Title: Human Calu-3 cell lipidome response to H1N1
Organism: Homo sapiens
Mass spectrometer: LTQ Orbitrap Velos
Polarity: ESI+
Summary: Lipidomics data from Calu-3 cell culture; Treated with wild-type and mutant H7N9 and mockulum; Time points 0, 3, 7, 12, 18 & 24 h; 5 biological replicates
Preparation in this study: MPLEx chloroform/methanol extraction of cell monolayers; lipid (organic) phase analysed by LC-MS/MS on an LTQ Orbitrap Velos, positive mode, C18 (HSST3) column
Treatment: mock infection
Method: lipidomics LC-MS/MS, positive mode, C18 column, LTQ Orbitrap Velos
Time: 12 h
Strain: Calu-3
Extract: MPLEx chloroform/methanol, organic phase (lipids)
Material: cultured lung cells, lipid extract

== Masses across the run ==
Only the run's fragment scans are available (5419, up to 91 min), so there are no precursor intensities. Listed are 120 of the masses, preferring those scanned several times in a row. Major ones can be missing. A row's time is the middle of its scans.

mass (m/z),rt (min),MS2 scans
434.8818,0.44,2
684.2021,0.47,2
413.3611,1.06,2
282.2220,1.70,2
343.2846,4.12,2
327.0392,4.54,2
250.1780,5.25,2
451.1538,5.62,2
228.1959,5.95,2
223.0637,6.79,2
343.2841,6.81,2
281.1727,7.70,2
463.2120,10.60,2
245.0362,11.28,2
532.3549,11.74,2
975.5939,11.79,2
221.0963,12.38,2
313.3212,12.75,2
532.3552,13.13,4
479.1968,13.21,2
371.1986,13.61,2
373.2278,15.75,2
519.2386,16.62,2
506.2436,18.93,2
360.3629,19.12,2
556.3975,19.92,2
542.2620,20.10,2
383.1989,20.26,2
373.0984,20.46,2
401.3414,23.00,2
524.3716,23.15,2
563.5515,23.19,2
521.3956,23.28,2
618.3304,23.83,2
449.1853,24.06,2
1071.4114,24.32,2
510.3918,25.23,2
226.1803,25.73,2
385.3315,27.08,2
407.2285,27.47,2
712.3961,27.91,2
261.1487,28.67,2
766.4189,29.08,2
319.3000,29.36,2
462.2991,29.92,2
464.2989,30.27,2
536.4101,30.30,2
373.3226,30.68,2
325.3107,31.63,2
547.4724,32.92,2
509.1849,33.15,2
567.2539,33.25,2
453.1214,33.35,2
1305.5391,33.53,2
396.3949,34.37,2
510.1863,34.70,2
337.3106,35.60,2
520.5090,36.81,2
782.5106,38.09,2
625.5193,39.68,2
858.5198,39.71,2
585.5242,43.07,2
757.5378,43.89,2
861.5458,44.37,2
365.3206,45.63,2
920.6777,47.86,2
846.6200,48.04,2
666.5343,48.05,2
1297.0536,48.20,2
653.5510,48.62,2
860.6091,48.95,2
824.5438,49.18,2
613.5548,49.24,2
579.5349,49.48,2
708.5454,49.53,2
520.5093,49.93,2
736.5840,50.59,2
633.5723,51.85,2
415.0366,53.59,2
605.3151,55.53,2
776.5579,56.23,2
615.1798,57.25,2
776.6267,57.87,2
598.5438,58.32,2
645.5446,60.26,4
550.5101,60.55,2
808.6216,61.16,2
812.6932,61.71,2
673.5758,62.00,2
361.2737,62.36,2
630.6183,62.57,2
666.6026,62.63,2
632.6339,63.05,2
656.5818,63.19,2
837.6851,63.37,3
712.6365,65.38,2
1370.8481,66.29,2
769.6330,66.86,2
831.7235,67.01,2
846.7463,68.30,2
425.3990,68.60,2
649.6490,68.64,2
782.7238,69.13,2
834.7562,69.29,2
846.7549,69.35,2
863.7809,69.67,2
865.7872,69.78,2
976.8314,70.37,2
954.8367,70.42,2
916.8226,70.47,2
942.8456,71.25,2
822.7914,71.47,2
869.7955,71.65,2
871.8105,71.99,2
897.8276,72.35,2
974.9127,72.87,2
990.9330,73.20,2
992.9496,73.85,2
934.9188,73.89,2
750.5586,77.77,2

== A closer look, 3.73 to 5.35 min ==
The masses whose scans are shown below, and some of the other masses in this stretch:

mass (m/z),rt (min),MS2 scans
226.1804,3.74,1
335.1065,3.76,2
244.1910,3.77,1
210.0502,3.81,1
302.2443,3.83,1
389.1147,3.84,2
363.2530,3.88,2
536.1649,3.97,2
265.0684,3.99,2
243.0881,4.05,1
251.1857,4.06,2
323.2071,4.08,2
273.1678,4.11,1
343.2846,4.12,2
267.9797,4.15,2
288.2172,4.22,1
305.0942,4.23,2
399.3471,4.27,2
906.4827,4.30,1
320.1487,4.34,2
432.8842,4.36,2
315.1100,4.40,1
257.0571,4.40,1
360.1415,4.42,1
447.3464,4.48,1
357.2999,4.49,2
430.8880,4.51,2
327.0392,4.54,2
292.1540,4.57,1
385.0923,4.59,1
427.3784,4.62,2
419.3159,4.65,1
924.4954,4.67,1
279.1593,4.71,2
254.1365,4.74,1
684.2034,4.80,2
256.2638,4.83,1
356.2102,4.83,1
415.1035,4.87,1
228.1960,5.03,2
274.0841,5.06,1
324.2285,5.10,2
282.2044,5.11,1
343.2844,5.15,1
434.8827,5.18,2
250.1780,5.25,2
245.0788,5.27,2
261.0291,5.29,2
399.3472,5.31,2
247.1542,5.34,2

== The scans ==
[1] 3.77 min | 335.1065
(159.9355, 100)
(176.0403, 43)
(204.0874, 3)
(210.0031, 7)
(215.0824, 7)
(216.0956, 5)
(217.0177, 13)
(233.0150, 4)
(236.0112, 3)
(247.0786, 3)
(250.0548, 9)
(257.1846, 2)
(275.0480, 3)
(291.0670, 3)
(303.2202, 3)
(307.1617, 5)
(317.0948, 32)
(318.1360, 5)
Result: The ion is C16H19N2O4S+. This scan alone may not settle the call.

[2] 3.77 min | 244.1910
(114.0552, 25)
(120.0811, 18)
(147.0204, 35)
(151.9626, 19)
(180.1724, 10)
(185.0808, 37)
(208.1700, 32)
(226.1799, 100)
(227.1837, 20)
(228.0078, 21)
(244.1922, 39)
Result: The ion is C13H26NO3+. (p = 0.95).
Peak formulas, by exact mass: 244.1922 precursor | 226.1799 C13H24NO2+ loss of H2O | 208.1700 C13H22NO+ loss of 2 H2O | 120.0811 C8H10N+ | 114.0552 C5H8NO2+

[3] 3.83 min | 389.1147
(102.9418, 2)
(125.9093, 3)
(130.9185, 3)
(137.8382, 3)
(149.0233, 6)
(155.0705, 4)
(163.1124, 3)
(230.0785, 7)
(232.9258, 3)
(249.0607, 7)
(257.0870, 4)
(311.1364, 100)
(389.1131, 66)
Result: Ion C17H22N2NaO5S+, likely [M+Na]+ of C17H22N2O5S; structure open. This ion alone may not settle the call. (p = 0.72).
Peak formulas, by exact mass: 389.1131 precursor | 311.1364 C16H20N2NaO3+ loss of CH2O2S | 230.0785 C11H13NNaO3+ | 149.0233 C8H5O3+

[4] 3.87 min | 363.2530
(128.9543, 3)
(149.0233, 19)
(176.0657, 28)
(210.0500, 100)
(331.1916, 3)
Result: Best ion formula, uncertain: C22H35O4+. Much of the strong signal is not assigned to this ion.

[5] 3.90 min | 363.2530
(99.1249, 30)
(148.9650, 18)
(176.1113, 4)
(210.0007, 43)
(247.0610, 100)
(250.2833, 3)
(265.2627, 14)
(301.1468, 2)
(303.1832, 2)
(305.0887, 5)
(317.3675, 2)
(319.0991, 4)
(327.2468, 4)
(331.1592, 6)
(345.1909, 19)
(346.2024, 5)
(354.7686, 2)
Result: Best ion formula, uncertain: C22H35O4+. This scan alone may not settle the call. Much of the strong signal is not assigned to this ion.

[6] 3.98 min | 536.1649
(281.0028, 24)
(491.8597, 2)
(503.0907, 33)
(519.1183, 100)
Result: Likely siloxane background ion. This scan alone may not settle the call. (p = 0.93)

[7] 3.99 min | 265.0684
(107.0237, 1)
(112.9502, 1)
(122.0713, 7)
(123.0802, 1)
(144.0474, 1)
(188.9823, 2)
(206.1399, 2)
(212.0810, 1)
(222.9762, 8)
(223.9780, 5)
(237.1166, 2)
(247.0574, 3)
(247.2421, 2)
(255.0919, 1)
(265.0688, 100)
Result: Precursor loses H2O to 247.0574. Fragments with one fitting formula: 122.0713 C6H8N3+.

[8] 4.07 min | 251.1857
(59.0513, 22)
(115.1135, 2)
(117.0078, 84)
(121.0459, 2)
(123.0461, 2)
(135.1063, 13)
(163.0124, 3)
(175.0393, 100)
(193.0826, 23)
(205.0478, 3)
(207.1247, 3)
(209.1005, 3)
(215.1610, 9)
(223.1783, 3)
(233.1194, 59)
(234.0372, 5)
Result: The ion is C12H27O5+. This scan alone may not settle the call. Much of the strong signal is not assigned to this ion.

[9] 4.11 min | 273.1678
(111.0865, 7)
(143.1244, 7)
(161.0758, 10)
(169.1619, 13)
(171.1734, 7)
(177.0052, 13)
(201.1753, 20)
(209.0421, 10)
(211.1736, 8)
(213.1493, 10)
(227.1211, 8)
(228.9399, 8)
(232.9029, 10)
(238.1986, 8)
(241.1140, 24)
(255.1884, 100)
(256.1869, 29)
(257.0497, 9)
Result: The ion is C12H26NaO5+. This ion alone may not settle the call. Much of the strong signal is not assigned to this ion.

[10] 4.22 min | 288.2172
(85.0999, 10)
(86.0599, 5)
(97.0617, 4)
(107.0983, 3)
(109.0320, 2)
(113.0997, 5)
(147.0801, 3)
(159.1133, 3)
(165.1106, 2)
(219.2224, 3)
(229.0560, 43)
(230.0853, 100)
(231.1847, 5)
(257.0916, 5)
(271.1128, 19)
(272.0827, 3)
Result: Best ion formula, uncertain: C15H30NO4+. This scan alone may not settle the call. Much of the strong signal is not assigned to this ion.

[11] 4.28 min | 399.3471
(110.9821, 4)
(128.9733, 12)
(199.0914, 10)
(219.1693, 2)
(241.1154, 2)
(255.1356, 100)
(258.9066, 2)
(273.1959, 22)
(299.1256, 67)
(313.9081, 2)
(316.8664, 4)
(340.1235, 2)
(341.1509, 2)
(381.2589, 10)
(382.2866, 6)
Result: The ion is C24H47O4+. This scan alone may not settle the call. Much of the strong signal is not assigned to this ion.

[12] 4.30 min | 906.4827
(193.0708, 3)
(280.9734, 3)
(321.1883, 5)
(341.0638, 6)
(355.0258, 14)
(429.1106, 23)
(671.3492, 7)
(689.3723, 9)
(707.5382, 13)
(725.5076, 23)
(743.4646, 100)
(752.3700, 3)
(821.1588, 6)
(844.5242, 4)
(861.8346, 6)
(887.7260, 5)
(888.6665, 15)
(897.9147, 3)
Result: The ion is C47H72NO16+. This scan alone may not settle the call.

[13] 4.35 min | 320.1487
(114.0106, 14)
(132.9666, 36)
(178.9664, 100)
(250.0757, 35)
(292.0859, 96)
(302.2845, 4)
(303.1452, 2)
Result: The ion is C17H22NO5+. This scan alone may not settle the call. Much of the strong signal is not assigned to this ion.

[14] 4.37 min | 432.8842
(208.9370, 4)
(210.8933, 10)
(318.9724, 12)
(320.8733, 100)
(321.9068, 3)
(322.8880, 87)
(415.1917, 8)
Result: Likely inorganic or metal-containing ion. (p = 0.80)

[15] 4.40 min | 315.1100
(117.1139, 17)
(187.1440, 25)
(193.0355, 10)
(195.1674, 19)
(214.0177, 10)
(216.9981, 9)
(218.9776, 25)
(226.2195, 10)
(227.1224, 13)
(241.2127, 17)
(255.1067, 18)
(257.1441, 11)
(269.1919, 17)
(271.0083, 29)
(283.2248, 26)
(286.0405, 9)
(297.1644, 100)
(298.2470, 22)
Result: Fragments with one fitting formula: 117.1139 C4H13N4+.

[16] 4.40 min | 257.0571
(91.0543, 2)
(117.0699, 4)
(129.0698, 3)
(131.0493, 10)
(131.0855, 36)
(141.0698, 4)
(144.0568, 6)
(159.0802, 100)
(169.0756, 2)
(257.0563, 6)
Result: Best ion formula, uncertain: C11H14O5P+. (p = 0.61).
Peak formulas, by exact mass: 257.0563 precursor | 159.0802 C11H11O+ loss of H3PO4 | 141.0698 C11H9+ | 131.0855 C10H11+ | 131.0493 C9H7O+ | 117.0699 C9H9+

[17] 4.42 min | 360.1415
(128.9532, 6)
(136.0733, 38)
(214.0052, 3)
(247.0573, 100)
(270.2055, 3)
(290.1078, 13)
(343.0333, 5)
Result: Ion C17H23NNaO6+, likely [M+Na]+ of C17H23NO6; structure open. (p = 0.75).
Peak formulas, by exact mass: 247.0573 C11H12NaO5+ | 136.0733 C6H11NNaO+
Structure candidates for C17H23NO6 [M+Na]+, most likely first: COc1cc(C=CC(=O)O)cc(OC)c1OC(=O)CCCCCN (in silico), p=0.16 | other, p=0.84

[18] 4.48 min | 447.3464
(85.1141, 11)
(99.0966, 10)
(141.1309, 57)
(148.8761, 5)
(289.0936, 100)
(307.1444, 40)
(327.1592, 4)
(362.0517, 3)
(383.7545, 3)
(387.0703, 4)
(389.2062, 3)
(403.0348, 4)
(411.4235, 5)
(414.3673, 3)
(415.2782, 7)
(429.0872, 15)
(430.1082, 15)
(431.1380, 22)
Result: Best ion formula, uncertain: C28H47O4+. This scan alone may not settle the call. Much of the strong signal is not assigned to this ion.

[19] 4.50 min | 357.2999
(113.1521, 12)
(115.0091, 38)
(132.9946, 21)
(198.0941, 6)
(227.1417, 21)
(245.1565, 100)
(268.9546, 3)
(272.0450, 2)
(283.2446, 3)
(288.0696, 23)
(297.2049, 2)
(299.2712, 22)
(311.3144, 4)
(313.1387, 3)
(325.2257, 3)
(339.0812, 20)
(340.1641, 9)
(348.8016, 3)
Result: Best ion formula, uncertain: C21H41O4+. This scan alone may not settle the call. Much of the strong signal is not assigned to this ion.

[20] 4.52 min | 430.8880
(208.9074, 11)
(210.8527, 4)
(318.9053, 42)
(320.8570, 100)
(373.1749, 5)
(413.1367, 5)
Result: Likely inorganic or metal-containing ion. This scan alone may not settle the call. (p = 0.78)

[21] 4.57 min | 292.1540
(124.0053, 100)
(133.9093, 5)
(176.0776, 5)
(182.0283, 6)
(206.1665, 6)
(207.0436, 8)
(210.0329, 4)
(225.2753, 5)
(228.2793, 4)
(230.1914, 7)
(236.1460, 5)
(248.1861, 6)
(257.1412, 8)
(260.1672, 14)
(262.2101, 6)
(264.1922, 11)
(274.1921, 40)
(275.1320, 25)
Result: Best ion formula, uncertain: C16H22NO4+. This scan alone may not settle the call. Much of the strong signal is not assigned to this ion.

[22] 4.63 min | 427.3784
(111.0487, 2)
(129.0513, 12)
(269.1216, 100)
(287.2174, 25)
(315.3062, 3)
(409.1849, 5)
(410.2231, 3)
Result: The ion is C26H51O4+. This scan alone may not settle the call. Much of the strong signal is not assigned to this ion.

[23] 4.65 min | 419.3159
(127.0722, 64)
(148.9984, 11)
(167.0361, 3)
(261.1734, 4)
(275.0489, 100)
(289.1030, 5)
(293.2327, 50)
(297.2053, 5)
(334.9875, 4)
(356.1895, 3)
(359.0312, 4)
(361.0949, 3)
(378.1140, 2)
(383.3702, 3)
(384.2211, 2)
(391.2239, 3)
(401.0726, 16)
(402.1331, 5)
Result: Best ion formula, uncertain: C26H43O4+. This scan alone may not settle the call. Much of the strong signal is not assigned to this ion.

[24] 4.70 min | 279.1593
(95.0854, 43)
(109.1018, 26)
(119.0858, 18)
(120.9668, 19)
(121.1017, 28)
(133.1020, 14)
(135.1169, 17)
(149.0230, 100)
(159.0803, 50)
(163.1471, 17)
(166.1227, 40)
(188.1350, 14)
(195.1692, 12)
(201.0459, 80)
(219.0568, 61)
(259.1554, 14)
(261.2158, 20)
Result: Ion C16H23O4+, likely [M+H]+ of C16H22O4; structure open. (p = 0.95). Class: Benzene and substituted derivatives.
Peak formulas, by exact mass: 159.0803 C11H11O+ | 149.0230 C8H5O3+ | 135.1169 C10H15+ | 133.1020 C10H13+ | 121.1017 C9H13+ | 119.0858 C9H11+ | 109.1018 C8H13+ | 95.0854 C7H11+
Structure candidates for C16H22O4 [M+H]+, most likely first: Dibutyl phthalate, CCCCOC(=O)c1ccccc1C(=O)OCCCC, p=0.13 | Diisobutyl phthalate, CC(C)COC(=O)c1ccccc1C(=O)OCC(C)C, p=0.06 | other, p=0.81

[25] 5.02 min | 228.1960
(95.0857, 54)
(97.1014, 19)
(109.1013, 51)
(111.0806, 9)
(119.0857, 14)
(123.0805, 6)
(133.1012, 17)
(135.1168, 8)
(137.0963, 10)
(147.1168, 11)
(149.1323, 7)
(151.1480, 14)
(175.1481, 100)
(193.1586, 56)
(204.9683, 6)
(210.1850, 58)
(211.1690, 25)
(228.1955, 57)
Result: The ion is C13H26NO2+. (p = 1.00).
Peak formulas, by exact mass: 228.1955 precursor | 211.1690 C13H23O2+ loss of NH3 | 210.1850 C13H24NO+ loss of H2O | 193.1586 C13H21O+ loss of H2O + NH3 | 175.1481 C13H19+ loss of 2 H2O + NH3 | 151.1480 C11H19+ loss of C2H7NO2 | 149.1323 C11H17+ | 147.1168 C11H15+ | 135.1168 C10H15+ | 133.1012 C10H13+ | 123.0805 C8H11O+ | 119.0857 C9H11+ | 111.0806 C7H11O+ | 109.1013 C8H13+ | 97.1014 C7H13+ | 95.0857 C7H11+

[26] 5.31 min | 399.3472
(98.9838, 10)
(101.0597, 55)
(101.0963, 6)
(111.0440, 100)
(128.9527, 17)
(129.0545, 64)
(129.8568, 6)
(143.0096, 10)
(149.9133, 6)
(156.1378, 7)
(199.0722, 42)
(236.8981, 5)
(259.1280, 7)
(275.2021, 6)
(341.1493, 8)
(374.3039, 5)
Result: Ion C24H47O4+, likely [M+H]+ of C24H46O4; structure open. (p = 0.94).
Peak formulas, by exact mass: 129.0545 C6H9O3+ | 111.0440 C6H7O2+ | 101.0963 C6H13O+ | 101.0597 C5H9O2+
Structure candidates for C24H46O4 [M+H]+, most likely first: bis(7-methyloctyl) hexanedioate, CC(C)CCCCCCOC(=O)CCCCC(=O)OCCCCCCC(C)C, p=0.16 | 6-octadecoxy-6-oxohexanoic acid, CCCCCCCCCCCCCCCCCCOC(=O)CCCCC(=O)O, p=0.04 | other, p=0.80

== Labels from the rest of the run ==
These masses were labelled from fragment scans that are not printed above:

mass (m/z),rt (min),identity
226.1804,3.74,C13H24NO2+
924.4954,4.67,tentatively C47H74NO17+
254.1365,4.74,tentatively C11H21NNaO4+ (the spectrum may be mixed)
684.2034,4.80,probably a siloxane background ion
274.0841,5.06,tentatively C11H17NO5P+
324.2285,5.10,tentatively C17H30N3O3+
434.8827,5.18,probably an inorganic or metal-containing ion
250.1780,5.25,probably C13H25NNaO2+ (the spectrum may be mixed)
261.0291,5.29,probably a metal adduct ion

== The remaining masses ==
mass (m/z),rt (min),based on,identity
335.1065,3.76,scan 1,probably C16H19N2O4S+
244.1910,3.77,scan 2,C13H26NO3+
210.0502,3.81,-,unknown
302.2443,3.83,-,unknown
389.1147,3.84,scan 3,probably C17H22N2O5S [M+Na]+
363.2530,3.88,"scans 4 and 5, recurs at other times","tentatively C22H35O4+ (the spectrum may be mixed) (perhaps background, or a peak's tail)"
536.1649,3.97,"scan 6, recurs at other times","probably a siloxane background ion (perhaps background, or a peak's tail)"
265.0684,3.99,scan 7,unknown
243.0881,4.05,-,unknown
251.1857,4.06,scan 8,probably C12H27O5+ (the spectrum may be mixed)
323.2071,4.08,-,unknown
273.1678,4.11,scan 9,probably C12H26NaO5+ (the spectrum may be mixed)
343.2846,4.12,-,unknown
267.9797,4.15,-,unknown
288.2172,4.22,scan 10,tentatively C15H30NO4+ (the spectrum may be mixed)
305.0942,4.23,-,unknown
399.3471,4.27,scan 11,probably C24H47O4+ (the spectrum may be mixed)
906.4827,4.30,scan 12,probably C47H72NO16+
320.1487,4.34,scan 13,probably C17H22NO5+ (the spectrum may be mixed)
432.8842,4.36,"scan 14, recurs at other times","probably an inorganic or metal-containing ion (perhaps background, or a peak's tail)"
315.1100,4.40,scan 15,unknown
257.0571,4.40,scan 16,tentatively C11H14O5P+
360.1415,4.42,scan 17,probably C17H23NO6 [M+Na]+
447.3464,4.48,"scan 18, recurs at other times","tentatively C28H47O4+ (the spectrum may be mixed) (perhaps background, or a peak's tail)"
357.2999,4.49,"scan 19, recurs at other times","tentatively C21H41O4+ (the spectrum may be mixed) (perhaps background, or a peak's tail)"
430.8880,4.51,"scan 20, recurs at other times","probably an inorganic or metal-containing ion (perhaps background, or a peak's tail)"
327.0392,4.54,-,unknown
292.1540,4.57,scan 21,tentatively C16H22NO4+ (the spectrum may be mixed)
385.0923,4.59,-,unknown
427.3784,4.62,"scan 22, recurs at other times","probably C26H51O4+ (the spectrum may be mixed) (perhaps background, or a peak's tail)"
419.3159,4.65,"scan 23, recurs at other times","tentatively C26H43O4+ (the spectrum may be mixed) (perhaps background, or a peak's tail)"
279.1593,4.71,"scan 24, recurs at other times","probably C16H22O4 [M+H]+ (perhaps background, or a peak's tail)"
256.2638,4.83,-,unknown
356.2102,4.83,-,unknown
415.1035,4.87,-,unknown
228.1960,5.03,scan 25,C13H26NO2+
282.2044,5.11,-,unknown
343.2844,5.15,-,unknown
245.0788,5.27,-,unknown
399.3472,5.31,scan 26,probably C24H46O4 [M+H]+
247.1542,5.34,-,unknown